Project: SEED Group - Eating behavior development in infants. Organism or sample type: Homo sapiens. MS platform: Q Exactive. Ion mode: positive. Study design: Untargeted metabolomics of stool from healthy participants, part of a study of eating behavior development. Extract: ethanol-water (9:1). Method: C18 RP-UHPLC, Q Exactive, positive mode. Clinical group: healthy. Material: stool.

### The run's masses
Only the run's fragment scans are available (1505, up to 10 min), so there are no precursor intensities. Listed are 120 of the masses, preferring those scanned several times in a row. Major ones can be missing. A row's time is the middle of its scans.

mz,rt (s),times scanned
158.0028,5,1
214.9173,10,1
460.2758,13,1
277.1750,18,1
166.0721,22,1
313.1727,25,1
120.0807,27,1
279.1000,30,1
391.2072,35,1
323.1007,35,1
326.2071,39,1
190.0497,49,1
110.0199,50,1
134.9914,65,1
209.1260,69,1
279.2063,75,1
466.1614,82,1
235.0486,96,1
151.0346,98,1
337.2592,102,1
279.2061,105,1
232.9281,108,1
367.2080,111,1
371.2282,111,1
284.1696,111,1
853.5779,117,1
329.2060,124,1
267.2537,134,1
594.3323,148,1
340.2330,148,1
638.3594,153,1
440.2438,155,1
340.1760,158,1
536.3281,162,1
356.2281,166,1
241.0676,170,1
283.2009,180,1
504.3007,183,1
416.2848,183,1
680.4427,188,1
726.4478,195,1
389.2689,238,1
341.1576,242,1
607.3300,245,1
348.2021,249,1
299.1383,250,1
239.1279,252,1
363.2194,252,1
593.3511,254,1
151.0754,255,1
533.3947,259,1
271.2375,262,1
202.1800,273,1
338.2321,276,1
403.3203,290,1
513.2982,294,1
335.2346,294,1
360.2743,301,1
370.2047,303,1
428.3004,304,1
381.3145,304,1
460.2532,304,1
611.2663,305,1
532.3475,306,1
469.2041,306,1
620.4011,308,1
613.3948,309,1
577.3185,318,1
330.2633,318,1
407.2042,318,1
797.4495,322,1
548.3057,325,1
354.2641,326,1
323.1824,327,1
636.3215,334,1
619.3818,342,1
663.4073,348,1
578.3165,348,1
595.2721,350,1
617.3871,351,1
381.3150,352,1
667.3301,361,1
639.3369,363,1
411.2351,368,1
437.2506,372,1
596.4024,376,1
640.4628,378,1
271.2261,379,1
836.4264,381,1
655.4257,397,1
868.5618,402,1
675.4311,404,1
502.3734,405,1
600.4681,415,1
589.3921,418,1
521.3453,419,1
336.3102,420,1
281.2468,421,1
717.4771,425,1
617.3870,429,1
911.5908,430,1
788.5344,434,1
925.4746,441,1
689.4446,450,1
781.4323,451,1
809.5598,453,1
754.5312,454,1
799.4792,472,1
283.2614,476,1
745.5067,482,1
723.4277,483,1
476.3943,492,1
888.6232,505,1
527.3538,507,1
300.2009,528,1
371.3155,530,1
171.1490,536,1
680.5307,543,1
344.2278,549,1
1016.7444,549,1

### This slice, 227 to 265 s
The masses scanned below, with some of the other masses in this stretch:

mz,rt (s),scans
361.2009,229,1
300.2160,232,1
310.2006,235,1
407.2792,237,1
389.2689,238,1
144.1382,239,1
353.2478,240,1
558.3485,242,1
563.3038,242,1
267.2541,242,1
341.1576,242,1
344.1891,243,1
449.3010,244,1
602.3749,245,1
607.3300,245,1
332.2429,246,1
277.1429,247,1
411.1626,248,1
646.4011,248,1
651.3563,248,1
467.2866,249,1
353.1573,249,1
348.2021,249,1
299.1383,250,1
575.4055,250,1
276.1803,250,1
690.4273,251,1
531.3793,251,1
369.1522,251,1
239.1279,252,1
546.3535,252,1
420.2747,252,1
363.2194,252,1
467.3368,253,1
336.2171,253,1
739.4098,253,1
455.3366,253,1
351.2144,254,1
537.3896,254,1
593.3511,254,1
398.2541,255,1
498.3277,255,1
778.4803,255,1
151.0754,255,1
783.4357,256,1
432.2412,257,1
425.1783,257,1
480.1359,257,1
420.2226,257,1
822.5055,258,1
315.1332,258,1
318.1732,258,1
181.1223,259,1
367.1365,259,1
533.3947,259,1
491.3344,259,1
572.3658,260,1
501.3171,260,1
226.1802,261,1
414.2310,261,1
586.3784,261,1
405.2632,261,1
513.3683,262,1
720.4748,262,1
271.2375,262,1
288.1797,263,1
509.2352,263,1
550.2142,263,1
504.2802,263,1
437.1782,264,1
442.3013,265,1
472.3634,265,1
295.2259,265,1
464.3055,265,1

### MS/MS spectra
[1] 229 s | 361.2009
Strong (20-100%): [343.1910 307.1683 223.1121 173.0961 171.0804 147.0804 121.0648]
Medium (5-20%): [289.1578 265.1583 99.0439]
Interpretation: Likely formula C21H28O5 ([M+H]+, ion C21H29O5+).
Structure candidates for C21H28O5 [M+H]+, most likely first: prednisolone, CC12C=CC(=O)C=C1CCC1C2C(O)CC2(C)C1CCC2(O)C(=O)CO 0.23; CC12C=CC(=O)C=C1C(O)CC1C2CCC2(C)C1CCC2(O)C(=O)CO 0.04; CC12C=CC(=O)C=C1CCC1C2CCC2(C)C(O)(C(=O)CO)CCC12O 0.03; not listed 0.70
Peaks: 99.0439 C5H7O2+; 121.0648 C8H9O+; 147.0804 C10H11O+; 171.0804 C12H11O+; 173.0961 C12H13O+; 265.1583 C19H21O+; 289.1578 C21H21O+; 307.1683 C21H23O2+; 343.1910 C21H27O4+

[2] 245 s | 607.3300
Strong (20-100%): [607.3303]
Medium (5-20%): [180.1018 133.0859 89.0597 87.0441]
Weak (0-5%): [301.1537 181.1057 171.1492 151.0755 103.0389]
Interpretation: Likely formula C27H52O13 ([M+Na]+, ion C27H52NaO13+). This ion alone may not settle the call.
Peaks: 87.0441 C4H7O2+; 89.0597 C4H9O2+; 103.0389 C4H7O3+; 151.0755 C9H11O2+; 607.3303 C27H52NaO13+ (precursor)

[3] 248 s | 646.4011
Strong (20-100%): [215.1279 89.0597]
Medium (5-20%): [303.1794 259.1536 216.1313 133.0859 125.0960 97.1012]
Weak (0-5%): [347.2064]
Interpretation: Likely formula C29H56O14 ([M+NH4]+, ion C29H60NO14+).
Structure candidates for C29H56O14 [M+NH4]+, most likely first: O=C(O)CCCCCCCC(=O)OCCOCCOCCOCCOCCOCCOCCOCCOCCOCCO (in silico) 0.16; not listed 0.84
Peaks: 89.0597 C4H9O2+; 97.1012 C7H13+; 125.0960 C8H13O+; 215.1279 C11H19O4+; 259.1536 C13H23O5+; 303.1794 C15H27O6+; 347.2064 C17H31O7+

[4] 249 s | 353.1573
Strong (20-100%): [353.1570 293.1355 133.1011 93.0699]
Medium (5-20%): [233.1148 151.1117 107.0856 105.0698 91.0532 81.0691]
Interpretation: Likely formula C16H26O7 ([M+Na]+, ion C16H26NaO7+).
Peaks: 81.0691 C6H9+; 93.0699 C7H9+; 105.0698 C8H9+; 107.0856 C8H11+; 151.1117 C10H15O+; 233.1148 C12H18NaO3+; 293.1355 C14H22NaO5+; 353.1570 C16H26NaO7+ (precursor)

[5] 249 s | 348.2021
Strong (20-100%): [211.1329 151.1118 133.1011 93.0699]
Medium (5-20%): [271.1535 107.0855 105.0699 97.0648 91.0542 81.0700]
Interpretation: Comes out with scan 4, and together they fit one molecule, C16H26O7, as [M+Na]+ there and [M+NH4]+ here. That would make the ion C16H30NO7+.
Peaks: 81.0700 C6H9+; 91.0542 C7H7+; 93.0699 C7H9+; 97.0648 C6H9O+; 105.0699 C8H9+; 107.0855 C8H11+; 151.1118 C10H15O+; 211.1329 C12H19O3+; 271.1535 C14H23O5+

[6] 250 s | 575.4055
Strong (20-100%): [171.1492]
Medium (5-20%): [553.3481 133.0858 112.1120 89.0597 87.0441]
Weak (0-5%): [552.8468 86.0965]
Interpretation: Formula candidates: C33H55N2O6+ 0.30. Low-mass fragments fit 112.1120 C7H14N+, 89.0597 C4H9O2+, 87.0441 C4H7O2+.

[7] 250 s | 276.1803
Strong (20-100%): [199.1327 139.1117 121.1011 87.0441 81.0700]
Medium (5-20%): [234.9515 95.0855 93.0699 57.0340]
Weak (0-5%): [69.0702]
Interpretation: Likely formula C13H22O5 ([M+NH4]+, ion C13H26NO5+). Class: Carboxylic acids and derivatives.
Structure candidates for C13H22O5 [M+NH4]+, most likely first: (6-acetyloxy-3,4,5-trimethyloxan-2-yl)methyl acetate, CC(=O)OCC1OC(OC(C)=O)C(C)C(C)C1C 0.07; (5-acetyloxy-3,4,6-trimethyloxan-2-yl)methyl acetate, CC(=O)OCC1OC(C)C(OC(C)=O)C(C)C1C 0.03; not listed 0.90
Peaks: 57.0340 C3H5O+; 69.0702 C5H9+; 81.0700 C6H9+; 87.0441 C4H7O2+; 93.0699 C7H9+; 95.0855 C7H11+; 121.1011 C9H13+; 139.1117 C9H15O+; 199.1327 C11H19O3+

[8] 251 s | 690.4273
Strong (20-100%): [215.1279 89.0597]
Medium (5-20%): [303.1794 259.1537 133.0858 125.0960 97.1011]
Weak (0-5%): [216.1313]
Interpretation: Likely formula C31H60O15 ([M+NH4]+, ion C31H64NO15+).
Structure candidates for C31H60O15 [M+NH4]+, most likely first: O=C(O)CCCCCCCC(=O)OCCOCCOCCOCCOCCOCCOCCOCCOCCOCCOCCO (in silico) 0.20; not listed 0.80
Peaks: 89.0597 C4H9O2+; 97.1011 C7H13+; 125.0960 C8H13O+; 215.1279 C11H19O4+; 259.1537 C13H23O5+; 303.1794 C15H27O6+

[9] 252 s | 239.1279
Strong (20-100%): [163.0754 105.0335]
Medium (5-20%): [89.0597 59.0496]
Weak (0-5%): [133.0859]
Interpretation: Likely formula C13H18O4 ([M+H]+, ion C13H19O4+).
Structure candidates for C13H18O4 [M+H]+, most likely first: 2-[2-(2-methoxyethoxy)ethoxy]-1-phenylethanone, COCCOCCOCC(=O)c1ccccc1 0.14; 1-(2-hydroxypropoxy)propan-2-yl benzoate, CC(O)COCC(C)OC(=O)c1ccccc1 0.09; not listed 0.77
Peaks: 59.0496 C3H7O+; 89.0597 C4H9O2+; 105.0335 C7H5O+; 163.0754 C10H11O2+

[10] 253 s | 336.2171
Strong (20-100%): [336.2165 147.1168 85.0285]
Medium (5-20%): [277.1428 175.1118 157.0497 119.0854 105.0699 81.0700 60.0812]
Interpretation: Ion formula probably C19H30NO4+.
Peaks: 60.0812 C3H10N+; 81.0700 C6H9+; 85.0285 C4H5O2+; 105.0699 C8H9+; 119.0854 C9H11+; 147.1168 C11H15+; 157.0497 C7H9O4+; 175.1118 C12H15O+; 277.1428 C16H21O4+; 336.2165 C19H30NO4+ (precursor)

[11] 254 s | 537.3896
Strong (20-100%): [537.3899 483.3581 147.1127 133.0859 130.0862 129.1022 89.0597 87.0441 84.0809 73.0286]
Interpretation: [M+H]+ of C30H52N2O6: Lys-CA, CC(CCC(=O)NC(CCCCN)C(=O)O)C1CCC2C3C(O)CC4CC(O)CCC4(C)C3CC(O)C12C, or an isomer much like it. Class: Steroids and steroid derivatives.
Structure candidates for C30H52N2O6 [M+H]+, most likely first: Lys-CA, CC(CCC(=O)NC(CCCCN)C(=O)O)C1CCC2C3C(O)CC4CC(O)CCC4(C)C3CC(O)C12C 0.22; not listed 0.78
Peaks: 73.0286 C3H5O2+; 84.0809 C5H10N+; 87.0441 C4H7O2+; 129.1022 C6H13N2O+; 130.0862 C6H12NO2+; 147.1127 C6H15N2O2+; 483.3581 C30H47N2O3+; 537.3899 C30H53N2O6+ (precursor)

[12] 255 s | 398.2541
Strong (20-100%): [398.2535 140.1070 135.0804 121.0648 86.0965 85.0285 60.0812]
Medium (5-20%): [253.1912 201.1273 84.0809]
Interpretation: Level 3: CAR 14:3;O2 | C21H35NO6 | [M+H]+.
Peaks: 60.0812 C3H10N+; 84.0809 C5H10N+; 85.0285 C4H5O2+; 86.0965 C5H12N+; 121.0648 C8H9O+; 135.0804 C9H11O+; 140.1070 C8H14NO+; 201.1273 C14H17O+; 398.2535 C21H36NO6+ (precursor)

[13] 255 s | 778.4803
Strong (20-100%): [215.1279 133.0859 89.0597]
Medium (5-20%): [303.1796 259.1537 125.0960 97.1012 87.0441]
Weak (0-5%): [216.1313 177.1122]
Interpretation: Likely formula C35H68O17 ([M+NH4]+, ion C35H72NO17+).
Structure candidates for C35H68O17 [M+NH4]+, most likely first: O=C(O)CCCCCCCC(=O)OCCOCCOCCOCCOCCOCCOCCOCCOCCOCCOCCOCCOCCO (in silico) 0.22; not listed 0.78
Peaks: 87.0441 C4H7O2+; 89.0597 C4H9O2+; 97.1012 C7H13+; 125.0960 C8H13O+; 177.1122 C8H17O4+; 215.1279 C11H19O4+; 259.1537 C13H23O5+; 303.1796 C15H27O6+

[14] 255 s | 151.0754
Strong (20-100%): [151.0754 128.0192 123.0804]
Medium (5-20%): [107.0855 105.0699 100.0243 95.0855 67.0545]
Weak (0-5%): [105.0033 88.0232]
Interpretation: Ion formula C9H11O2+; adduct and structure open.
Peaks: 67.0545 C5H7+; 95.0855 C7H11+; 105.0699 C8H9+; 107.0855 C8H11+; 123.0804 C8H11O+; 151.0754 C9H11O2+ (precursor)

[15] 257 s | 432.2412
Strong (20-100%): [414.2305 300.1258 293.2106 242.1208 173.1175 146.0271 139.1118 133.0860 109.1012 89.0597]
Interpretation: Likely formula C21H37NO6S ([M+H]+, ion C21H38NO6S+).
Peaks: 109.1012 C8H13+; 139.1118 C9H15O+; 146.0271 C5H8NO2S+; 173.1175 C9H17O3+; 242.1208 C12H20NO2S+; 293.2106 C18H29O3+; 300.1258 C14H22NO4S+; 414.2305 C21H36NO5S+

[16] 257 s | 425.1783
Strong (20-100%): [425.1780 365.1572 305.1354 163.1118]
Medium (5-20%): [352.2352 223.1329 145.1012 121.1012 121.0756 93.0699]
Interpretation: Likely formula C19H30O9 ([M+Na]+, ion C19H30NaO9+).
Structure candidates for C19H30O9 [M+Na]+, most likely first: CCC(OC(C)=O)C(C)C1OC(OC(C)=O)(C(=O)OC)CC(OC(C)=O)C1C 0.07; CC(=O)OCC(OC(C)=O)C(OC(C)=O)C1OC(C)(C)CC(OC(C)=O)C1C 0.05; CCC(OC(C)=O)C(OC(C)=O)C1OC(C)(C(=O)OC)CC(OC(C)=O)C1C 0.04; CCC(OC(C)=O)C(OC(C)=O)C1OC(OC(C)=O)(C(=O)OC)CC(C)C1C 0.04; not listed 0.80
Peaks: 93.0699 C7H9+; 121.1012 C9H13+; 145.1012 C11H13+; 163.1118 C11H15O+; 223.1329 C13H19O3+; 305.1354 C15H22NaO5+; 365.1572 C17H26NaO7+; 425.1780 C19H30NaO9+ (precursor)

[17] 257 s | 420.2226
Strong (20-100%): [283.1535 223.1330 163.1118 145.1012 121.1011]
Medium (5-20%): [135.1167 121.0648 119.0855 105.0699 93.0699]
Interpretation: Elutes with scan 16, and the two masses fit one molecule, C19H30O9, as [M+Na]+ there and [M+NH4]+ here. That would make the ion C19H34NO9+.
Structure candidates for C19H30O9 [M+NH4]+, most likely first: CC(=O)OCC(OC(C)=O)C(OC(C)=O)C1OC(C)(C)CC(OC(C)=O)C1C 0.07; CCC(OC(C)=O)C(C)C1OC(OC(C)=O)(C(=O)OC)CC(OC(C)=O)C1C 0.03; not listed 0.90
Peaks: 93.0699 C7H9+; 105.0699 C8H9+; 119.0855 C9H11+; 121.0648 C8H9O+; 121.1011 C9H13+; 135.1167 C10H15+; 145.1012 C11H13+; 163.1118 C11H15O+; 223.1330 C13H19O3+; 283.1535 C15H23O5+

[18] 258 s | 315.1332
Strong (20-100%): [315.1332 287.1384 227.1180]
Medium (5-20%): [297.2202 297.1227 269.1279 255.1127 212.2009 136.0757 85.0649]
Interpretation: Likely formula C17H18N2O4 ([M+H]+, ion C17H19N2O4+).
Structure candidates for C17H18N2O4 [M+H]+, most likely first: C=CC1=C(C)C(=O)NC1=Cc1[nH]c(C=O)c(CCC(=O)O)c1C 0.07; C=CC1=C(C)C(=Cc2[nH]c(C=O)c(CCC(=O)O)c2C)NC1=O 0.04; not listed 0.89
Peaks: 85.0649 C5H9O+; 136.0757 C8H10NO+; 227.1180 C14H15N2O+; 255.1127 C15H15N2O2+; 269.1279 C16H17N2O2+; 287.1384 C16H19N2O3+; 297.1227 C17H17N2O3+; 315.1332 C17H19N2O4+ (precursor)

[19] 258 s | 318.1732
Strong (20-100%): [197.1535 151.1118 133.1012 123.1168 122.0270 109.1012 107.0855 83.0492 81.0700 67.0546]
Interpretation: Likely formula C15H27NO4S ([M+H]+, ion C15H28NO4S+). Class: Carboxylic acids and derivatives.
Peaks: 67.0546 C5H7+; 81.0700 C6H9+; 83.0492 C5H7O+; 107.0855 C8H11+; 109.1012 C8H13+; 122.0270 C3H8NO2S+; 123.1168 C9H15+; 151.1118 C10H15O+; 197.1535 C12H21O2+

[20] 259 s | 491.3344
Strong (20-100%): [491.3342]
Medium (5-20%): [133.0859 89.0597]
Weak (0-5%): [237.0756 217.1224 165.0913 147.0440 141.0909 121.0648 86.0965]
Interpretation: Low-mass fragments fit 141.0909 C8H13O2+, 121.0648 C8H9O+, 89.0597 C4H9O2+, 86.0965 C5H12N+.

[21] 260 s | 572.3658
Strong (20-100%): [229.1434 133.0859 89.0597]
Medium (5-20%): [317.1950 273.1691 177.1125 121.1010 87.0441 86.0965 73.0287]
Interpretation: Likely formula C26H50O12 ([M+NH4]+, ion C26H54NO12+).
Structure candidates for C26H50O12 [M+NH4]+, most likely first: O=C(CCCCCCCCC(=O)OCCOCCOCCOCCO)OCCOCCOCCOCCO 0.17; O=C(O)CCCCCCCCC(=O)OCCOCCOCCOCCOCCOCCOCCOCCO (in silico) 0.05; not listed 0.78
Peaks: 73.0287 C3H5O2+; 87.0441 C4H7O2+; 89.0597 C4H9O2+; 121.1010 C9H13+; 177.1125 C8H17O4+; 229.1434 C12H21O4+; 273.1691 C14H25O5+

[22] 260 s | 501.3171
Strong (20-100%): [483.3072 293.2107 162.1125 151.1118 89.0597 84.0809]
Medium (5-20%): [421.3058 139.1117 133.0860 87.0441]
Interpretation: Formula candidates: C25H45N2O8+ 0.78. If right, neutral C25H44N2O8, [M+H]+. Assuming C25H45N2O8+: assigned product ions: 483.3072 C25H43N2O7+, 421.3058 C24H41N2O4+, 293.2107 C18H29O3+, 162.1125 C7H16NO3+, 151.1118 C10H15O+, 139.1117 C9H15O+, 89.0597 C4H9O2+, 87.0441 C4H7O2+, 84.0809 C5H10N+. Losses from the precursor: H2O to 483.3072.

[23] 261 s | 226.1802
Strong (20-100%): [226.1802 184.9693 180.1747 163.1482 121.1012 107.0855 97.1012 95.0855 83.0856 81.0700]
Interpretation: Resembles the [M+H-H2O]+ spectrum of FA 13:1;O2 (m/z 227.1642); the precursor differs by +HN -O. (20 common, 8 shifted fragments) Ion formula C13H24NO2+. The formula is firmer than the structure.
Peaks: 81.0700 C6H9+; 83.0856 C6H11+; 95.0855 C7H11+; 97.1012 C7H13+; 107.0855 C8H11+; 121.1012 C9H13+; 163.1482 C12H19+; 180.1747 C12H22N+; 226.1802 C13H24NO2+ (precursor)

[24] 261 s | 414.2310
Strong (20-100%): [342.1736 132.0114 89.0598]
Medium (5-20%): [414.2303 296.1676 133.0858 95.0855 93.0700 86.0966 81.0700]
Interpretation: Elutes with scan 15, and together they fit one molecule, C21H37NO6S, as [M+H]+ there and [M+H-H2O]+ here. Without that clue: Formula candidates: C21H36NO5S+ 0.72. If right, neutral C21H35NO5S, [M+H]+. Assuming C21H36NO5S+: fragments: 342.1736 C17H28NO4S+, 296.1676 C16H26NO2S+, 132.0114 C4H6NO2S+, 95.0855 C7H11+, 93.0700 C7H9+, 86.0966 C5H12N+, 81.0700 C6H9+.

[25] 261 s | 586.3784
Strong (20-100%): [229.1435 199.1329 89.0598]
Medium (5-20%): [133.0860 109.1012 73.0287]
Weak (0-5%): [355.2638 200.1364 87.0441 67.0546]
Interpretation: Likely formula C27H52O12 ([M+NH4]+, ion C27H56NO12+).
Peaks: 67.0546 C5H7+; 73.0287 C3H5O2+; 87.0441 C4H7O2+; 89.0598 C4H9O2+; 109.1012 C8H13+; 199.1329 C11H19O3+; 229.1435 C12H21O4+

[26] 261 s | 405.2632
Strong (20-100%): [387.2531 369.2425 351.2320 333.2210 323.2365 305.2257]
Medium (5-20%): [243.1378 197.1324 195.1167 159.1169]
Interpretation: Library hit: 3a-7,12-diketo-cholanic-acid; C24H36O5; [M+H]+; CC(CCC(=O)O)C1CCC2C3C(=O)CC4CC(O)CCC4(C)C3CC(=O)C12C. Compound class: Lipids and lipid-like molecules > Steroids and steroid derivatives.
Peaks: 159.1169 C12H15+; 195.1167 C15H15+; 197.1324 C15H17+; 243.1378 C16H19O2+; 305.2257 C23H29+; 323.2365 C23H31O+; 333.2210 C24H29O+; 351.2320 C24H31O2+; 369.2425 C24H33O3+; 387.2531 C24H35O4+

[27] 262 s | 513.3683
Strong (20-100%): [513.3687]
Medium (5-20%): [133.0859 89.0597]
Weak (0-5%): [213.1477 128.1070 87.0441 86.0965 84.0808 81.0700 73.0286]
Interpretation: Low-mass fragments fit 128.1070 C7H14NO+, 89.0597 C4H9O2+, 87.0441 C4H7O2+, 86.0965 C5H12N+, 84.0808 C5H10N+, 81.0700 C6H9+, 73.0286 C3H5O2+.

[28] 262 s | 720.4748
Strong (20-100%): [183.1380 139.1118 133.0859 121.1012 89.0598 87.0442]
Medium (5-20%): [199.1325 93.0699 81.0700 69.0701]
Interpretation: Likely formula C33H66O15 ([M+NH4]+, ion C33H70NO15+).
Peaks: 69.0701 C5H9+; 81.0700 C6H9+; 87.0442 C4H7O2+; 89.0598 C4H9O2+; 93.0699 C7H9+; 121.1012 C9H13+; 139.1118 C9H15O+; 183.1380 C11H19O2+; 199.1325 C11H19O3+

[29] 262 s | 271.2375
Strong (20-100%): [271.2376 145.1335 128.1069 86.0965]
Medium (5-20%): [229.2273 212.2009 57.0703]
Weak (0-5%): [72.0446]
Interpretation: Likely formula C15H30N2O2 ([M+H]+, ion C15H31N2O2+).
Structure candidates for C15H30N2O2 [M+H]+, most likely first: CCCCCCCC(=O)NCCCCCNC(C)=O (in silico) 0.22; not listed 0.78
Peaks: 57.0703 C4H9+; 72.0446 C3H6NO+; 86.0965 C5H12N+; 128.1069 C7H14NO+; 145.1335 C7H17N2O+; 212.2009 C13H26NO+; 229.2273 C13H29N2O+; 271.2376 C15H31N2O2+ (precursor)

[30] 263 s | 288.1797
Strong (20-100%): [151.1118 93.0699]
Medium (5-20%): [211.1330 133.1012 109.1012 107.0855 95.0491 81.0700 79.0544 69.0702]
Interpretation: Likely formula C14H22O5 ([M+NH4]+, ion C14H26NO5+).
Peaks: 69.0702 C5H9+; 79.0544 C6H7+; 81.0700 C6H9+; 93.0699 C7H9+; 95.0491 C6H7O+; 107.0855 C8H11+; 109.1012 C8H13+; 151.1118 C10H15O+; 211.1330 C12H19O3+

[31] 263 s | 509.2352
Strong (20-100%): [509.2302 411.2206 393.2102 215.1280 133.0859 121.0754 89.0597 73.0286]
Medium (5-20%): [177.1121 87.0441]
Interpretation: Formula candidates: C21H37N2O12+ 0.22. Low-mass fragments fit 121.0754 C7H9N2+, 89.0597 C4H9O2+, 87.0441 C4H7O2+, 73.0286 C3H5O2+.

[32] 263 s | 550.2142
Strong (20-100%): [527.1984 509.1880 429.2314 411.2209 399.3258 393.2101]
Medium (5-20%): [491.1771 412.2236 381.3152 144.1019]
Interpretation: Low-mass fragments fit 144.1019 C7H14NO2+.

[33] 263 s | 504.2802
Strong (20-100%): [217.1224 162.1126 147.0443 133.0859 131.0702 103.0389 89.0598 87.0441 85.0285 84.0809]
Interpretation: Ion formula probably C24H42NO10+.
Structure candidates for C24H41NO10 [M+H]+, most likely first: Mycalamide A, C=C1CC(OC)(C(O)C(=O)NC2OCOC3C2OC(CC(O)CO)C(C)(C)C3OC)OC(C)C1C 0.32; CC12CC3CC(C)(C1)CC(NC1OC(CO)C(OC4OC(CO)C(O)C(O)C4O)C(O)C1O)(C3)C2 0.03; not listed 0.65
Peaks: 84.0809 C5H10N+; 85.0285 C4H5O2+; 87.0441 C4H7O2+; 89.0598 C4H9O2+; 103.0389 C4H7O3+; 131.0702 C6H11O3+; 147.0443 C9H7O2+; 162.1126 C7H16NO3+; 217.1224 C14H17O2+

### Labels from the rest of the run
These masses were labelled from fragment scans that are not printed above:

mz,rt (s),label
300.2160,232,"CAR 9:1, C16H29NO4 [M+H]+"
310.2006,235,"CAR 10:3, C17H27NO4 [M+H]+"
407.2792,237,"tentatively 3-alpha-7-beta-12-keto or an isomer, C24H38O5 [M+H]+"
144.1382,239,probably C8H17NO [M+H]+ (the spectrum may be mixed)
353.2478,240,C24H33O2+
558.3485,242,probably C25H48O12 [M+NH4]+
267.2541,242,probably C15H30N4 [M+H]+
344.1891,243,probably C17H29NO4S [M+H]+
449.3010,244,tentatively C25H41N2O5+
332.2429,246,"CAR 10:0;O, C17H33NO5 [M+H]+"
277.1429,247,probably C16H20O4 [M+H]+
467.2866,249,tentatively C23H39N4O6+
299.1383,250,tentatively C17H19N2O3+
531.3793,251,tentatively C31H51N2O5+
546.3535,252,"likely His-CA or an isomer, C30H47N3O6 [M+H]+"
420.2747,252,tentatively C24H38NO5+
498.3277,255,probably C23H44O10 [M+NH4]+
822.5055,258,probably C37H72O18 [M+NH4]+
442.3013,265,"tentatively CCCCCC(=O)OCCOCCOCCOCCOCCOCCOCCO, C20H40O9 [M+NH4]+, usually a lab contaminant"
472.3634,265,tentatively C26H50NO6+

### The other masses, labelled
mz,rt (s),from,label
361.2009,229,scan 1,probably C21H28O5 [M+H]+
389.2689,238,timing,probably [M+H-H2O]+ of the molecule that gives 407.2792 (tentatively 3-alpha-7-beta-12-keto or an isomer)
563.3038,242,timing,probably [M+Na]+ of the molecule that gives 558.3485 (C25H48O12)
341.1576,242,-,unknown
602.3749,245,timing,probably [M+NH4]+ of the molecule that gives 607.3300 (C27H52O13)
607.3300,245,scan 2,probably C27H52O13 [M+Na]+
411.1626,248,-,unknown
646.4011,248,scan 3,probably C29H56O14 [M+NH4]+
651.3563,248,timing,probably [M+Na]+ of the molecule that gives 646.4011 (C29H56O14)
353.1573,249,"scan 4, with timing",probably [M+Na]+ of the molecule that gives 348.2021 (C16H26O7)
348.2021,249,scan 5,probably C16H26O7 [M+NH4]+
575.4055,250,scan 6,unknown
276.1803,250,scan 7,probably C13H22O5 [M+NH4]+
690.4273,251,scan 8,probably C31H60O15 [M+NH4]+
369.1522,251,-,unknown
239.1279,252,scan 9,probably C13H18O4 [M+H]+
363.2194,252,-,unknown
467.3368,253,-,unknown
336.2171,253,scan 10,tentatively C19H30NO4+
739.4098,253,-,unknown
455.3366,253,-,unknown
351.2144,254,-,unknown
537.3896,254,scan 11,"Lys-CA or an isomer, C30H52N2O6 [M+H]+"
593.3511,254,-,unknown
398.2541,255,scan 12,"CAR 14:3;O2, C21H35NO6 [M+H]+"
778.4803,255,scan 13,probably C35H68O17 [M+NH4]+
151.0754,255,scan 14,C9H11O2+
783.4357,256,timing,probably [M+Na]+ of the molecule that gives 778.4803 (C35H68O17)
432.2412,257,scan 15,probably C21H37NO6S [M+H]+
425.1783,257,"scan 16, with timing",probably [M+Na]+ of the molecule that gives 420.2226 (C19H30O9)
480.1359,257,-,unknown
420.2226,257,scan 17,probably C19H30O9 [M+NH4]+
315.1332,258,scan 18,probably C17H18N2O4 [M+H]+
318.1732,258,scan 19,probably C15H27NO4S [M+H]+
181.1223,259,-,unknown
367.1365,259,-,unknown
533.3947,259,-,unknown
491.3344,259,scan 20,unknown
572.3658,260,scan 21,probably C26H50O12 [M+NH4]+
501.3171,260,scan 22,unknown
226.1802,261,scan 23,C13H24NO2+
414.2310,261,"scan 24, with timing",probably [M+H-H2O]+ of the molecule that gives 432.2412 (C21H37NO6S)
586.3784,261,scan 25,probably C27H52O12 [M+NH4]+
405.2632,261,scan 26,"putatively 3a-7,12-diketo-cholanic-acid, C24H36O5 [M+H]+"
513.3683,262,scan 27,unknown
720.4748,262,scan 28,probably C33H66O15 [M+NH4]+
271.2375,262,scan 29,probably C15H30N2O2 [M+H]+
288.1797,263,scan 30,probably C14H22O5 [M+NH4]+
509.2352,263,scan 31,unknown
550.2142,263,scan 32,unknown
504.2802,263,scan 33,tentatively C24H42NO10+
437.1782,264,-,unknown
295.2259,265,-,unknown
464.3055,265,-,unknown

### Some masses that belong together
- At 237 s, 2 masses probably come from one molecule, tentatively 3-alpha-7-beta-12-keto or an isomer (C24H38O5): 407.2792 [M+H]+ and 389.2689 [M+H-H2O]+.
- At 242 s, 2 masses probably come from one molecule, C25H48O12: 558.3485 [M+NH4]+ and 563.3038 [M+Na]+.
- At 245 s, 2 masses probably come from one molecule, C27H52O13: 607.3300 [M+Na]+ and 602.3749 [M+NH4]+.
- At 248 s, 2 masses probably come from one molecule, C29H56O14: 646.4011 [M+NH4]+ and 651.3563 [M+Na]+.
- At 249 s, 2 masses probably come from one molecule, C16H26O7: 348.2021 [M+NH4]+ and 353.1573 [M+Na]+.
- At 255 s, 2 masses probably come from one molecule, C35H68O17: 778.4803 [M+NH4]+ and 783.4357 [M+Na]+.
- At 257 s, 2 masses probably come from one molecule, C21H37NO6S: 432.2412 [M+H]+ and 414.2310 [M+H-H2O]+.
- At 257 s, 2 masses probably come from one molecule, C19H30O9: 420.2226 [M+NH4]+ and 425.1783 [M+Na]+.